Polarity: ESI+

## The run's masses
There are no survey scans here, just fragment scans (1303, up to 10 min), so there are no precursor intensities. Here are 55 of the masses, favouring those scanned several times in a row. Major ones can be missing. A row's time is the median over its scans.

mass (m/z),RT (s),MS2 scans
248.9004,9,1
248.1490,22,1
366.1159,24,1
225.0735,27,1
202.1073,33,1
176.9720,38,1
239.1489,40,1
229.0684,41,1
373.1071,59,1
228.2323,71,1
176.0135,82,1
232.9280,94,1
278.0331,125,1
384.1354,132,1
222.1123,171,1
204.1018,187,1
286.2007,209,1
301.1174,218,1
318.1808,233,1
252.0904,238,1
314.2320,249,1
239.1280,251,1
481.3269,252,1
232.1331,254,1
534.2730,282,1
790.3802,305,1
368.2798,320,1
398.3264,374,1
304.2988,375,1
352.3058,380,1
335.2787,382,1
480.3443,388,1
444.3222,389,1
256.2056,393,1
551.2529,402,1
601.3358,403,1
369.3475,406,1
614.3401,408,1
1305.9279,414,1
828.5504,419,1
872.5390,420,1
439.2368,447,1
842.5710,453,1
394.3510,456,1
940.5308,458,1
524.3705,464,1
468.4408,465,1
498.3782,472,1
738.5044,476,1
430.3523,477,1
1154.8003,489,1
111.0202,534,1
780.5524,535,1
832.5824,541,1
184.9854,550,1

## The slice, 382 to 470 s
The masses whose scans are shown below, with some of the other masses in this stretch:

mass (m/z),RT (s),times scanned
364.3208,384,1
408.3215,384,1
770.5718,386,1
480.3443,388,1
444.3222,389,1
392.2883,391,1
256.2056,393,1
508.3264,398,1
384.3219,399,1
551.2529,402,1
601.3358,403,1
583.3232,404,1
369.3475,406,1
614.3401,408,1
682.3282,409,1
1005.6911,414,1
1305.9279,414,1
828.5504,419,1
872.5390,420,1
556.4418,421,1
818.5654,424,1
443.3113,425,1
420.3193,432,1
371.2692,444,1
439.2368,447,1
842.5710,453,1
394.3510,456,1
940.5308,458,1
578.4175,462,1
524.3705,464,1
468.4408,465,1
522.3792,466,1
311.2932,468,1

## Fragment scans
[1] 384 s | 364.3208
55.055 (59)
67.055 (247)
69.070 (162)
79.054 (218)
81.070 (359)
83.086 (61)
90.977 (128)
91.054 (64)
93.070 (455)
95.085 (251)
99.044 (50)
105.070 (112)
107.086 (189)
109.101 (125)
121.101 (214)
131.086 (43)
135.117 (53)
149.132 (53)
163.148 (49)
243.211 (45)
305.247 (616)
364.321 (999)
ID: Likely formula C23H42NO2 ([M]+, ion C23H42NO2+). (p = 0.85).
Peak formulas, by exact mass: 55.055: C4H7+ | 67.055: C5H7+ | 69.070: C5H9+ | 79.054: C6H7+ | 81.070: C6H9+ | 83.086: C6H11+ | 91.054: C7H7+ | 93.070: C7H9+ | 95.085: C7H11+ | 99.044: C5H7O2+ | 105.070: C8H9+ | 107.086: C8H11+ | 109.101: C8H13+ | 121.101: C9H13+ | 131.086: C10H11+ | 135.117: C10H15+ | 149.132: C11H17+ | 163.148: C12H19+ | 305.247: C20H33O2+ | 364.321: C23H42NO2+ precursor

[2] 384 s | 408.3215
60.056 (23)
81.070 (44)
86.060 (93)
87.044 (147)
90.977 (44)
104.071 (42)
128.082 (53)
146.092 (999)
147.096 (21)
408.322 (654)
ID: Likely formula C23H41N3O3 ([M+H]+, ion C23H42N3O3+). (p = 0.82).
Ranked candidates for C23H41N3O3 [M+H]+: CCCCCC=CCC=CCCCCCCCC(=O)NC(=N)N(C)CC(=O)OC (in silico) (20%) | something else (80%)
Peak formulas, by exact mass: 81.070: C6H9+ | 86.060: C4H8NO+ | 87.044: C4H7O2+ | 104.071: C4H10NO2+ | 128.082: C5H10N3O+ | 146.092: C5H12N3O2+ | 408.322: C23H42N3O3+ precursor

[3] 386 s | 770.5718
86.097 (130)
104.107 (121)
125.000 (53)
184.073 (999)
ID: The ion is C43H81NO8P+. (p = 1.00). Likely class: Glycerophospholipids.
Peak formulas, by exact mass: 86.097: C5H12N+ | 104.107: C5H14NO+ | 125.000: C2H6O4P+ | 184.073: C5H15NO4P+

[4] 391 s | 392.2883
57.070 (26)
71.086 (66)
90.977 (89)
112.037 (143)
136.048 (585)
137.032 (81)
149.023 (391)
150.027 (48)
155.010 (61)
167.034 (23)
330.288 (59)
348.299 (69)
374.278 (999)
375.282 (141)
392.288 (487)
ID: Likely formula C20H39N3O3 ([M+Na]+, ion C20H39N3NaO3+). (p = 0.96).
Peak formulas, by exact mass: 71.086: C5H11+ | 112.037: C3H7NNaO2+ | 136.048: C4H7N3NaO+ | 137.032: C4H6N2NaO2+ | 149.023: C8H5O3+ | 330.288: C19H37N3Na+ | 348.299: C19H39N3NaO+ | 374.278: C20H37N3NaO2+ | 392.288: C20H39N3NaO3+ precursor

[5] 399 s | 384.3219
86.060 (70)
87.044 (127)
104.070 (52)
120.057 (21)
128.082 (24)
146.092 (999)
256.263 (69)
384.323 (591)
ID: Likely formula C21H41N3O3 ([M+H]+, ion C21H42N3O3+). (p = 0.88).
Ranked candidates for C21H41N3O3 [M+H]+: CCCCCCCCCCCCCCCC(=O)NC(=N)N(C)CC(=O)OC (in silico) (15%) | something else (85%)
Peak formulas, by exact mass: 86.060: C4H8NO+ | 87.044: C4H7O2+ | 104.070: C4H10NO2+ | 146.092: C5H12N3O2+ | 256.263: C16H34NO+ | 384.323: C21H42N3O3+ precursor

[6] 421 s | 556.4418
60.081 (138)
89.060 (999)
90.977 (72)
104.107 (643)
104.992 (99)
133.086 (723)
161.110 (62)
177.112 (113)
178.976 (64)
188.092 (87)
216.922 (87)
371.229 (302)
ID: The ion is C28H62NO9+. (p = 1.00).
Peak formulas, by exact mass: 89.060: C4H9O2+ | 133.086: C6H13O3+ | 177.112: C8H17O4+ | 188.092: C8H14NO4+ | 371.229: C16H35O9+

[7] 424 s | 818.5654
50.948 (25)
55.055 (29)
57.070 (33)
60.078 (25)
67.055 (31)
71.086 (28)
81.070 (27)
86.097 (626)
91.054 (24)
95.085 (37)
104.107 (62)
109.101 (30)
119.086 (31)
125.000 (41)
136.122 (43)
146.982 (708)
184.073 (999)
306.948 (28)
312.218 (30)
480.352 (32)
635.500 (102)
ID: The ion is C45H82NNaO8P+. (p = 0.97).
Peak formulas, by exact mass: 86.097: C5H12N+ | 104.107: C5H14NO+ | 146.982: C2H5NaO4P+

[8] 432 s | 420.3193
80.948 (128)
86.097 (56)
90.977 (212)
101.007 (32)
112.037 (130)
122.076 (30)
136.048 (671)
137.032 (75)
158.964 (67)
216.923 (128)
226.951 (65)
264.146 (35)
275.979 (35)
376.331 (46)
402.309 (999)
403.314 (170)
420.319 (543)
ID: Likely formula C22H43N3O3 ([M+Na]+, ion C22H43N3NaO3+). Another ion of the same compound would help confirm this. (p = 0.91).
Peak formulas, by exact mass: 86.097: C5H12N+ | 112.037: C3H7NNaO2+ | 136.048: C4H7N3NaO+ | 137.032: C4H6N2NaO2+ | 376.331: C21H43N3NaO+ | 402.309: C22H41N3NaO2+ | 420.319: C22H43N3NaO3+ precursor

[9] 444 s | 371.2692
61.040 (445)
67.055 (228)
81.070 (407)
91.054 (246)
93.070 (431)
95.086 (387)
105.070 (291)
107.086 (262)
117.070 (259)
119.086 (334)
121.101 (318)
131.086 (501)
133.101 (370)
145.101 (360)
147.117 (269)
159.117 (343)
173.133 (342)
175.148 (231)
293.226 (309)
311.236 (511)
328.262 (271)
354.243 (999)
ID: Ion formula probably C23H35N2O2+. (p = 0.70).
Ranked candidates for C23H34N2O2 [M+H]+: CCC=CCC=CCC=CCC=CCC=CCC=CCCC(=O)NC(N)=O (in silico) (20%) | something else (80%)
Peak formulas, by exact mass: 67.055: C5H7+ | 81.070: C6H9+ | 91.054: C7H7+ | 93.070: C7H9+ | 95.086: C7H11+ | 105.070: C8H9+ | 107.086: C8H11+ | 117.070: C9H9+ | 119.086: C9H11+ | 121.101: C9H13+ | 131.086: C10H11+ | 133.101: C10H13+ | 145.101: C11H13+ | 147.117: C11H15+ | 159.117: C12H15+ | 173.133: C13H17+ | 175.148: C13H19+ | 293.226: C22H29+ | 354.243: C23H32NO2+

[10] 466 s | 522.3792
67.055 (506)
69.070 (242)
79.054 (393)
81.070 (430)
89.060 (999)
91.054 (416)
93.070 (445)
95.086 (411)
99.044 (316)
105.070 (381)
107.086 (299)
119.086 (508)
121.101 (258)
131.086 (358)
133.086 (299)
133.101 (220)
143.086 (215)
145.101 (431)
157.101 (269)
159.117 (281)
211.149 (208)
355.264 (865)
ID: Ion formula probably C30H52NO6+. (p = 0.87).
Peak formulas, by exact mass: 67.055: C5H7+ | 69.070: C5H9+ | 79.054: C6H7+ | 81.070: C6H9+ | 91.054: C7H7+ | 93.070: C7H9+ | 95.086: C7H11+ | 99.044: C5H7O2+ | 105.070: C8H9+ | 107.086: C8H11+ | 119.086: C9H11+ | 121.101: C9H13+ | 131.086: C10H11+ | 133.101: C10H13+ | 143.086: C11H11+ | 145.101: C11H13+ | 157.101: C12H13+ | 159.117: C12H15+ | 211.149: C16H19+

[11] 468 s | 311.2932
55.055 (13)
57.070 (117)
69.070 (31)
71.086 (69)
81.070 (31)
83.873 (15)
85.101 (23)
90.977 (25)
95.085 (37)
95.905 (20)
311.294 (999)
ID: Ion formula probably C20H39O2+. (p = 0.79).
Peak formulas, by exact mass: 55.055: C4H7+ | 57.070: C4H9+ | 69.070: C5H9+ | 71.086: C5H11+ | 81.070: C6H9+ | 85.101: C6H13+ | 95.085: C7H11+ | 311.294: C20H39O2+ precursor

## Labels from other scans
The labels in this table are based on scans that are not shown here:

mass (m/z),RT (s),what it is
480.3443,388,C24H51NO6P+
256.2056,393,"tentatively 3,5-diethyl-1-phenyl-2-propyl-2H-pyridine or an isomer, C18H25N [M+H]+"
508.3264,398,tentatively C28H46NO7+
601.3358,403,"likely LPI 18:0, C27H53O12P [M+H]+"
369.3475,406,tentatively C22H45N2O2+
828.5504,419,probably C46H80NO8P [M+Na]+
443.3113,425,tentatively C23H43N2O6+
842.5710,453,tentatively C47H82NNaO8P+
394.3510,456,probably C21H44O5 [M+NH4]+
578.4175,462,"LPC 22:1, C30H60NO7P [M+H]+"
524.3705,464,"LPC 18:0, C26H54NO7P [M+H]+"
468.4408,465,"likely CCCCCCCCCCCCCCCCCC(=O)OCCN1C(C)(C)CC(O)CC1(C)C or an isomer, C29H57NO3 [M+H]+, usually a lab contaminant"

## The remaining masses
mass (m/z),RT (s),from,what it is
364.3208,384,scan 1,probably C23H42NO2 [M]+
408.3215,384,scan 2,probably C23H41N3O3 [M+H]+
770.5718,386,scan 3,C43H81NO8P+
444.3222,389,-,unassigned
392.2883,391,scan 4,probably C20H39N3O3 [M+Na]+
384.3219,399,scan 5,probably C21H41N3O3 [M+H]+
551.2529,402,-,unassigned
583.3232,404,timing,probably [M+H-H2O]+ of the molecule that gives 601.3358 (likely LPI 18:0)
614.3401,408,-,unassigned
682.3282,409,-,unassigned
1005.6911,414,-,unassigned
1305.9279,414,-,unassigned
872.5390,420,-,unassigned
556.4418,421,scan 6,C28H62NO9+
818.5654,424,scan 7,C45H82NNaO8P+
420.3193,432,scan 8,probably C22H43N3O3 [M+Na]+
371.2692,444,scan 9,tentatively C23H35N2O2+
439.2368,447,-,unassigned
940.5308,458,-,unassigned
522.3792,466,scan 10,tentatively C30H52NO6+
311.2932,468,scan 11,tentatively C20H39O2+

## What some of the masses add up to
- At 403 s, 2 masses probably come from one molecule, likely LPI 18:0 (C27H53O12P): 601.3358 [M+H]+ and 583.3232 [M+H-H2O]+.